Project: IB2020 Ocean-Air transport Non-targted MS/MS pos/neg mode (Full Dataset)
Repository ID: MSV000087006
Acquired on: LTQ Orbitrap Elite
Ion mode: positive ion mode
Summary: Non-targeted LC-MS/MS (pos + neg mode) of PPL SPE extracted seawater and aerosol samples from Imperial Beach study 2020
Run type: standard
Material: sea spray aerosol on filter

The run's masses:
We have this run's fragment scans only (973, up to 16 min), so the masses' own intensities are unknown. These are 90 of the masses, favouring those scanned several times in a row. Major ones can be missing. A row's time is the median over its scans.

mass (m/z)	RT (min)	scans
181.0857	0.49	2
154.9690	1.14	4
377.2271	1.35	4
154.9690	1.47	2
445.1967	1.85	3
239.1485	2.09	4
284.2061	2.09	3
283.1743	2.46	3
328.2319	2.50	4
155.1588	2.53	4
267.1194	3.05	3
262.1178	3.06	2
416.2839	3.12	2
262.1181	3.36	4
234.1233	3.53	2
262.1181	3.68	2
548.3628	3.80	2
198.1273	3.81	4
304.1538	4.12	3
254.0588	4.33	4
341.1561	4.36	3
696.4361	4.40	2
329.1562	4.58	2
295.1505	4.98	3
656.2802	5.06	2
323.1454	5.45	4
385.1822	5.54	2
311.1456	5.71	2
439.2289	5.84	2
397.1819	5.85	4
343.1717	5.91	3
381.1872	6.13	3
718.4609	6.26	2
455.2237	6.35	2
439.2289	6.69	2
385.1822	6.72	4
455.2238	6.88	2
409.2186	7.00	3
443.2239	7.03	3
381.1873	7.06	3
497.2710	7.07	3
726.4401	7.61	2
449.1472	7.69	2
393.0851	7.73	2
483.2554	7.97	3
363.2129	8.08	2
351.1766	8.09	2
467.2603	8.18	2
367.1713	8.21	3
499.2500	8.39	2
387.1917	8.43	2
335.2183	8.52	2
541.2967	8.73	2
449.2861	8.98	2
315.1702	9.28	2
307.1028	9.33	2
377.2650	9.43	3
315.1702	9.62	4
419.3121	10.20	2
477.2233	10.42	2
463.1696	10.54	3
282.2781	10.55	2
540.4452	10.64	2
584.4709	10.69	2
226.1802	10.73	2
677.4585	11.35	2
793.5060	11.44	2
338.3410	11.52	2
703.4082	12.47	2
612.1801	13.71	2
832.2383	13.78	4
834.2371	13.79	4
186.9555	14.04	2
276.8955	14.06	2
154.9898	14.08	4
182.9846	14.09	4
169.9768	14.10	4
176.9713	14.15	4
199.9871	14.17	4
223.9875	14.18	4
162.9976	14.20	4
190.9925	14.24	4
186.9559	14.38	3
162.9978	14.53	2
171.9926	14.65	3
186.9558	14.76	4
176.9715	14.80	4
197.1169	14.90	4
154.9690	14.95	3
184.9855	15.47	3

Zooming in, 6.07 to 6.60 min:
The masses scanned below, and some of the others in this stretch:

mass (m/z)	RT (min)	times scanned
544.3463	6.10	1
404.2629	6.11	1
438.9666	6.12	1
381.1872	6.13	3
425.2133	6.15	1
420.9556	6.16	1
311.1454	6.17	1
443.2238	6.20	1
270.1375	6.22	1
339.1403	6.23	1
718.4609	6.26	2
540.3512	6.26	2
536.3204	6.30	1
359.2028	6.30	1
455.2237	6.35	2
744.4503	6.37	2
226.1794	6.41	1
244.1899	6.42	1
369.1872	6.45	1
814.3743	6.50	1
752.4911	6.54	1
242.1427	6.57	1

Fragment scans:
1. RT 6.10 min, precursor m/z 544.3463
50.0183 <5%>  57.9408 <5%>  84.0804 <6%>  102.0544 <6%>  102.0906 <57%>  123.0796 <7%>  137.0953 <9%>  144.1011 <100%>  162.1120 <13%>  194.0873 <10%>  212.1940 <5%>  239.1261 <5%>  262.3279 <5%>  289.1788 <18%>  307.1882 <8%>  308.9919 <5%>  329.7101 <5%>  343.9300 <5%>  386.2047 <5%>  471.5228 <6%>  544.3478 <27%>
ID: C28H50NO9+; most likely C28H49NO9 as [M+H]+. No structure assigned. (p = 0.92). Likely class: Organooxygen compounds.
Peaks:
- 84.0804 C5H10N+
- 102.0544 C4H8NO2+
- 102.0906 C5H12NO+
- 123.0796 C8H11O+
- 137.0953 C9H13O+
- 144.1011 C7H14NO2+
- 162.1120 C7H16NO3+
- 239.1261 C13H19O4+
- 289.1788 C18H25O3+
- 307.1882 C18H27O4+
- 544.3478 precursor
Ranked candidates for C28H49NO9 [M+H]+:
- CCC(O)C(C)(O)C1OC(=O)C(C)C(O)C(C)C(OC2OC(C)CC(NC)C2O)C2(C)CC(C)=C(O2)C1C (11%)
- CCC1OC(=O)C(C)C(O)C(C)C(OC2OC(C)CC(NC)C2O)C2(C)CC(C)C3(O2)OC1(C)C(O)C3C (in silico) (7%)
- CCC1OC(=O)C(C)C(O)C(C)C(OC2OC(C)CC(NC)C2O)C2(C)CC(C)=C(O2)C(C)C(O)C1(C)O (in silico) (4%)
- none of these (78%)

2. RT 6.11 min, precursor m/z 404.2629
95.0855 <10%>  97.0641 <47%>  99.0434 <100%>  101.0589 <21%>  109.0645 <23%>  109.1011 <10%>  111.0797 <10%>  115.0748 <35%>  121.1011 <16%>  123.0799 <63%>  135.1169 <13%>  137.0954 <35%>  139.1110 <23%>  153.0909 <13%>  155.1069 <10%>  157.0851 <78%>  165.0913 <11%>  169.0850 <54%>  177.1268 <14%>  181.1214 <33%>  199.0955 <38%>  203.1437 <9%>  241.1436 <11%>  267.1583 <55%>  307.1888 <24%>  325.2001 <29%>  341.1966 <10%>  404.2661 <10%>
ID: Ion formula probably C20H38NO7+. (p = 0.61).
Peaks:
- 95.0855 C7H11+
- 97.0641 C6H9O+
- 99.0434 C5H7O2+
- 101.0589 C5H9O2+
- 109.0645 C7H9O+
- 109.1011 C8H13+
- 111.0797 C7H11O+
- 115.0748 C6H11O2+
- 121.1011 C9H13+
- 123.0799 C8H11O+
- 135.1169 C10H15+
- 137.0954 C9H13O+
- 139.1110 C9H15O+
- 153.0909 C9H13O2+
- 155.1069 C9H15O2+
- 157.0851 C8H13O3+
- 165.0913 C10H13O2+
- 169.0850 C9H13O3+
- 177.1268 C12H17O+
- 181.1214 C11H17O2+
- 199.0955 C10H15O4+
- 307.1888 C18H27O4+
- 325.2001 C18H29O5+
- 404.2661 precursor

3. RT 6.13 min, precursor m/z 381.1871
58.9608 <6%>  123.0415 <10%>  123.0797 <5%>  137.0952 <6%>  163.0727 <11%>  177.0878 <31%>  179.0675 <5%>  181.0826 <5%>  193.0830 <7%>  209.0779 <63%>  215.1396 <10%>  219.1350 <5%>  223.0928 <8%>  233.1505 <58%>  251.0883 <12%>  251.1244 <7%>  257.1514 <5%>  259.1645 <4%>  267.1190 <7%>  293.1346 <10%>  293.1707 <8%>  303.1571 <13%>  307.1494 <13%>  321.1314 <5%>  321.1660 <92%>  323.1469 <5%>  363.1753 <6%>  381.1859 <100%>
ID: C18H30NaO7+; most likely C18H30O7 as [M+Na]+. No structure assigned. (p = 0.97).
Peaks:
- 123.0415 C5H8NaO2+
- 123.0797 C8H11O+
- 137.0952 C9H13O+
- 163.0727 C8H12NaO2+
- 177.0878 C9H14NaO2+
- 179.0675 C8H12NaO3+
- 181.0826 C8H14NaO3+
- 193.0830 C9H14NaO3+
- 209.0779 C9H14NaO4+
- 215.1396 C13H20NaO+
- 219.1350 C12H20NaO2+
- 223.0928 C10H16NaO4+
- 233.1505 C13H22NaO2+
- 251.0883 C11H16NaO5+
- 251.1244 C12H20NaO4+
- 267.1190 C12H20NaO5+
- 293.1346 C14H22NaO5+
- 293.1707 C15H26NaO4+
- 303.1571 C18H23O4+
- 307.1494 C15H24NaO5+
- 321.1660 C16H26NaO5+
- 363.1753 C18H28NaO6+
- 381.1859 precursor

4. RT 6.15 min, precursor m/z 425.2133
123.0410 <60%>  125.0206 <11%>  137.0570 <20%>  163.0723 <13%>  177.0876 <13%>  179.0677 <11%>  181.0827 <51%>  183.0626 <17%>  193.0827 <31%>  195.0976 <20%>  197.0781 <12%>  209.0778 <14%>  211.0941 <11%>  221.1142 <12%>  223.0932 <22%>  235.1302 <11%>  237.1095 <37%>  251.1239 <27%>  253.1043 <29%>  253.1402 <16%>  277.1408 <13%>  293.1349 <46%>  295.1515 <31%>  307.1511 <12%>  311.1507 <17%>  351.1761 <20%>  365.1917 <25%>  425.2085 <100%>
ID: Losses from the precursor: C2H4O2 to 365.1917. Formula candidates: C20H34NaO8+ 0.35. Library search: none.

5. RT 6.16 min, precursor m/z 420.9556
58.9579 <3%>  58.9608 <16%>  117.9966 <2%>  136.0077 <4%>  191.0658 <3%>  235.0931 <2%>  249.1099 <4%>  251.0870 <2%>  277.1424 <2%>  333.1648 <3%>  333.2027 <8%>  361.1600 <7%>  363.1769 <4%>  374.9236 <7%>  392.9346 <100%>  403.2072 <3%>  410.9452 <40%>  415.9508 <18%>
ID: Reads as inorganic or metal-containing ion. (p = 0.80)

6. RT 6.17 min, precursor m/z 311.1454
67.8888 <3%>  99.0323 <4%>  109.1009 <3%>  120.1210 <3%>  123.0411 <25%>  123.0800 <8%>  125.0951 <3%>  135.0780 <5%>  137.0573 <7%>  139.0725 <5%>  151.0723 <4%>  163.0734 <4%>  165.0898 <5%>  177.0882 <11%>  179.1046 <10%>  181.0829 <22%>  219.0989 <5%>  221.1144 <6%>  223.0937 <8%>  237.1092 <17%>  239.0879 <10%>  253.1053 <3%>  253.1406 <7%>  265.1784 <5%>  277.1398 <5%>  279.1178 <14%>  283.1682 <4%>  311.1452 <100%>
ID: Ion formula probably C14H24NaO6+. (p = 0.69).
Peaks:
- 109.1009 C8H13+
- 123.0411 C5H8NaO2+
- 123.0800 C8H11O+
- 125.0951 C8H13O+
- 135.0780 C7H12NaO+
- 137.0573 C6H10NaO2+
- 139.0725 C6H12NaO2+
- 151.0723 C7H12NaO2+
- 165.0898 C10H13O2+
- 177.0882 C9H14NaO2+
- 181.0829 C8H14NaO3+
- 219.0989 C11H16NaO3+
- 221.1144 C11H18NaO3+
- 223.0937 C10H16NaO4+
- 237.1092 C11H18NaO4+
- 239.0879 C10H16NaO5+
- 253.1406 C12H22NaO4+
- 311.1452 precursor

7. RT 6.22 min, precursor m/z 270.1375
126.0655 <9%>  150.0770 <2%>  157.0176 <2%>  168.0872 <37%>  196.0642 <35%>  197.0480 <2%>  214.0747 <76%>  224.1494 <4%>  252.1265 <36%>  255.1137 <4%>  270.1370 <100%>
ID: C11H20N5OS+; most likely C11H19N5OS as [M+H]+. No structure assigned. (p = 0.99). Likely class: Triazines.
Peaks:
- 126.0655 C5H8N3O+
- 168.0872 C6H10N5O+
- 196.0642 C7H10N5S+
- 214.0747 C7H12N5OS+
- 224.1494 C10H18N5O+
- 252.1265 C11H18N5S+
- 270.1370 precursor
Ranked candidates for C11H19N5OS [M+H]+:
- CS(=O)c1nc(NC2CC2)nc(NC(C)(C)C)n1 (49%)
- none of these (51%)

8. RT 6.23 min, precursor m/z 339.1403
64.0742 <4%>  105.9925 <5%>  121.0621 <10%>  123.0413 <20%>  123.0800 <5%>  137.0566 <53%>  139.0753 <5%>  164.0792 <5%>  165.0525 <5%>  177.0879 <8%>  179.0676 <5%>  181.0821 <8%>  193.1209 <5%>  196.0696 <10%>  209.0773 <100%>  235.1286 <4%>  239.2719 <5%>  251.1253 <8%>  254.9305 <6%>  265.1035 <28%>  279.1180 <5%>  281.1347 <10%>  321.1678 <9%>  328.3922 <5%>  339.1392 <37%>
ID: C15H24NaO7+; most likely C15H24O7 as [M+Na]+. No structure assigned. (p = 0.90).
Peaks:
- 121.0621 C6H10NaO+
- 123.0413 C5H8NaO2+
- 123.0800 C8H11O+
- 137.0566 C6H10NaO2+
- 139.0753 C8H11O2+
- 165.0525 C7H10NaO3+
- 177.0879 C9H14NaO2+
- 179.0676 C8H12NaO3+
- 181.0821 C8H14NaO3+
- 193.1209 C12H17O2+
- 209.0773 C9H14NaO4+
- 235.1286 C12H20NaO3+
- 251.1253 C12H20NaO4+
- 265.1035 C12H18NaO5+
- 281.1347 C13H22NaO5+
- 339.1392 precursor

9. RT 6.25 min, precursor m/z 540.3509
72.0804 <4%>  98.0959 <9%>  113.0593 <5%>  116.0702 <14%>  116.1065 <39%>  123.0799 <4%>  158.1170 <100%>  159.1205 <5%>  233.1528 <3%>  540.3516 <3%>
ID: Composition C29H50NO8+; not identified further. (p = 1.00). Likely class: Organooxygen compounds.
Peaks:
- 72.0804 C4H10N+
- 98.0959 C6H12N+
- 113.0593 C6H9O2+
- 116.0702 C5H10NO2+
- 116.1065 C6H14NO+
- 123.0799 C8H11O+
- 158.1170 C8H16NO2+
- 540.3516 precursor

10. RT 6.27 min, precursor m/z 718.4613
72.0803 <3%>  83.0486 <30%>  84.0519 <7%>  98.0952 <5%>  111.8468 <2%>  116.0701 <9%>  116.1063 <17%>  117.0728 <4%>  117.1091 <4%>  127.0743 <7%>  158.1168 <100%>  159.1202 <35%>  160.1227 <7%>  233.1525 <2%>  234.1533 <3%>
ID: Ion formula probably C39H64N3O9+. (p = 0.58).
Peaks:
- 83.0486 C5H7O+
- 98.0952 C6H12N+
- 116.0701 C5H10NO2+
- 116.1063 C6H14NO+
- 127.0743 C7H11O2+
- 158.1168 C8H16NO2+

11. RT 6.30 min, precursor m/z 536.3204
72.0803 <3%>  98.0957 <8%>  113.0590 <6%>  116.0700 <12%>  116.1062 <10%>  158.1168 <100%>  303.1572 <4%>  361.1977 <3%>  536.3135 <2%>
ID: Composition C29H46NO8+; not identified further. (p = 0.90). Likely class: Organooxygen compounds.
Peaks:
- 98.0957 C6H12N+
- 113.0590 C6H9O2+
- 116.0700 C5H10NO2+
- 116.1062 C6H14NO+
- 158.1168 C8H16NO2+
- 303.1572 C18H23O4+
- 536.3135 precursor

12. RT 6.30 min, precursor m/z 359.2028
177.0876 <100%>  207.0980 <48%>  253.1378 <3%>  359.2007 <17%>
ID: Composition C14H27N6O5+; not identified further. (p = 0.97). Likely class: Organonitrogen compounds.
Peaks:
- 177.0876 C7H9N6+
- 359.2007 precursor

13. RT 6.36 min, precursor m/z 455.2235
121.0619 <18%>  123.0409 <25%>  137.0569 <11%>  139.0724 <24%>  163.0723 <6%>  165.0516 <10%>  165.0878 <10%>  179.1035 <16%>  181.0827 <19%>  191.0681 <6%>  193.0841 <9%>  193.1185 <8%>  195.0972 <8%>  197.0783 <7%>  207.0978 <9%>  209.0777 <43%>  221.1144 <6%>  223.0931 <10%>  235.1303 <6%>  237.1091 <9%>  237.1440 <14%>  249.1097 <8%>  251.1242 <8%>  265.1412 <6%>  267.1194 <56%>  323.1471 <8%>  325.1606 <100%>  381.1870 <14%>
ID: C21H36NaO9+; most likely C21H36O9 as [M+Na]+. No structure assigned. (p = 0.94).
Peaks:
- 121.0619 C6H10NaO+
- 123.0409 C5H8NaO2+
- 137.0569 C6H10NaO2+
- 139.0724 C6H12NaO2+
- 163.0723 C8H12NaO2+
- 165.0516 C7H10NaO3+
- 165.0878 C8H14NaO2+
- 179.1035 C9H16NaO2+
- 181.0827 C8H14NaO3+
- 193.1185 C10H18NaO2+
- 197.0783 C8H14NaO4+
- 207.0978 C10H16NaO3+
- 209.0777 C9H14NaO4+
- 221.1144 C11H18NaO3+
- 223.0931 C10H16NaO4+
- 235.1303 C12H20NaO3+
- 237.1091 C11H18NaO4+
- 251.1242 C12H20NaO4+
- 267.1194 C12H20NaO5+
- 325.1606 C15H26NaO6+
- 381.1870 C18H30NaO7+

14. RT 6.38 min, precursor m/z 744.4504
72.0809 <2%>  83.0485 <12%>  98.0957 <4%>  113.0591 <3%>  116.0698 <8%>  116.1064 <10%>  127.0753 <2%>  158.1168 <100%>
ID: Composition C38H66NO13+; not identified further. (p = 1.00). Likely class: Organooxygen compounds.
Peaks:
- 83.0485 C5H7O+
- 98.0957 C6H12N+
- 116.0698 C5H10NO2+
- 116.1064 C6H14NO+
- 158.1168 C8H16NO2+

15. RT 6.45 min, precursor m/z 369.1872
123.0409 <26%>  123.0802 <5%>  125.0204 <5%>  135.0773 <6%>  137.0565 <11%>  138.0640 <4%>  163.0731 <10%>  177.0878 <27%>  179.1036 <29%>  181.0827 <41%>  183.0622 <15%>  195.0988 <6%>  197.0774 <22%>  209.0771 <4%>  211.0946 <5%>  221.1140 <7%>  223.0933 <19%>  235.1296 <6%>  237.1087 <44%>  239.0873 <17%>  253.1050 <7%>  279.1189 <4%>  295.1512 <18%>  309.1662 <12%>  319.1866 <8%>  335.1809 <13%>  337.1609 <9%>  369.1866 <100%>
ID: C17H30NaO7+; most likely C17H30O7 as [M+Na]+. No structure assigned. (p = 0.82).
Peaks:
- 123.0409 C5H8NaO2+
- 123.0802 C8H11O+
- 125.0204 C4H6NaO3+
- 135.0773 C7H12NaO+
- 137.0565 C6H10NaO2+
- 163.0731 C8H12NaO2+
- 177.0878 C9H14NaO2+
- 179.1036 C9H16NaO2+
- 181.0827 C8H14NaO3+
- 183.0622 C7H12NaO4+
- 195.0988 C9H16NaO3+
- 197.0774 C8H14NaO4+
- 209.0771 C9H14NaO4+
- 211.0946 C11H15O4+
- 221.1140 C11H18NaO3+
- 223.0933 C10H16NaO4+
- 235.1296 C12H20NaO3+
- 237.1087 C11H18NaO4+
- 239.0873 C10H16NaO5+
- 279.1189 C13H20NaO5+
- 295.1512 C14H24NaO5+
- 309.1662 C15H26NaO5+
- 337.1609 C16H26NaO6+
- 369.1866 precursor

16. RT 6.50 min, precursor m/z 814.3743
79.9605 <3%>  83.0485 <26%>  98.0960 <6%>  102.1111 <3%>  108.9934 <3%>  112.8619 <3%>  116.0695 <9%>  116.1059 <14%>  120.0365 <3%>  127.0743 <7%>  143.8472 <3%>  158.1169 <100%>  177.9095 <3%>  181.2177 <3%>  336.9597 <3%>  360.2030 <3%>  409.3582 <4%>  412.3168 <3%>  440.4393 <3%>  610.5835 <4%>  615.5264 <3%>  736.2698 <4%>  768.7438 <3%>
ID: Fragments with one fitting formula: 158.1169 C8H16NO2+, 98.0960 C6H12N+, 83.0485 C5H7O+. Formula: undetermined. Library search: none.

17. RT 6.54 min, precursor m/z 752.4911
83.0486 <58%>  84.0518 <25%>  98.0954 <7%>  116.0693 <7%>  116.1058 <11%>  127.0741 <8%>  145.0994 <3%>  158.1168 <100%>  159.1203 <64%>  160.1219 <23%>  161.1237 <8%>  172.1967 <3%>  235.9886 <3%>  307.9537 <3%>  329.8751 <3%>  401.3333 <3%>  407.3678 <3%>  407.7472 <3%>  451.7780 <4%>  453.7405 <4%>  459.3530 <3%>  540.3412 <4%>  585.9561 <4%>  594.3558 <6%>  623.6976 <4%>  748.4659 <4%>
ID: Ion formula probably C41H70NO11+. (p = 0.65).
Peaks:
- 83.0486 C5H7O+
- 98.0954 C6H12N+
- 116.0693 C5H10NO2+
- 116.1058 C6H14NO+
- 127.0741 C7H11O2+
- 158.1168 C8H16NO2+

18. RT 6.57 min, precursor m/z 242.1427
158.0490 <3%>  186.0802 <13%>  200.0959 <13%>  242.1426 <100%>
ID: Likely Terbutryn, CCNc1nc(NC(C)(C)C)nc(SC)n1 (C10H19N5S, [M+H]+). (p = 0.74). Likely class: Triazines.
Peaks:
- 186.0802 C6H12N5S+ (*Nc1nc(NCC)nc(SC)n1)
- 200.0959 C7H14N5S+
- 242.1426 precursor
Ranked candidates for C10H19N5S [M+H]+:
- Terbutryn, CCNc1nc(NC(C)(C)C)nc(SC)n1 (74%)
- none of these (26%)

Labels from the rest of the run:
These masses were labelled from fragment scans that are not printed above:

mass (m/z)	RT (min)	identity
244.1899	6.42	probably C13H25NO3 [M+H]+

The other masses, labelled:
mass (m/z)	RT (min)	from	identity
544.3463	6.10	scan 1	probably C28H49NO9 [M+H]+
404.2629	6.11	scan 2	tentatively C20H38NO7+
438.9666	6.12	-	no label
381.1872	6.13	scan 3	probably C18H30O7 [M+Na]+
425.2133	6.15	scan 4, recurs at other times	no label (perhaps background, or a peak's tail)
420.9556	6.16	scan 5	probably an inorganic or metal-containing ion
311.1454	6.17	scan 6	tentatively C14H24NaO6+
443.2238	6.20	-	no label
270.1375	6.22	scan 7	probably C11H19N5OS [M+H]+
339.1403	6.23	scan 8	probably C15H24O7 [M+Na]+
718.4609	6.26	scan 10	tentatively C39H64N3O9+
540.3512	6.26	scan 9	C29H50NO8+
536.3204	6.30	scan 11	C29H46NO8+
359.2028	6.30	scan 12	C14H27N6O5+
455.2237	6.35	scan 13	probably C21H36O9 [M+Na]+
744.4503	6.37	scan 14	C38H66NO13+
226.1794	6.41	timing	probably [M+H-H2O]+ of the molecule that gives 244.1899 (C13H25NO3)
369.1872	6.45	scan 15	probably C17H30O7 [M+Na]+
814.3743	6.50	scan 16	no label
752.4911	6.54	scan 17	tentatively C41H70NO11+
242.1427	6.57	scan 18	likely Terbutryn, C10H19N5S [M+H]+

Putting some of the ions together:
- At 6.42 min, 2 masses probably come from one molecule, C13H25NO3: 244.1899 [M+H]+ and 226.1794 [M+H-H2O]+.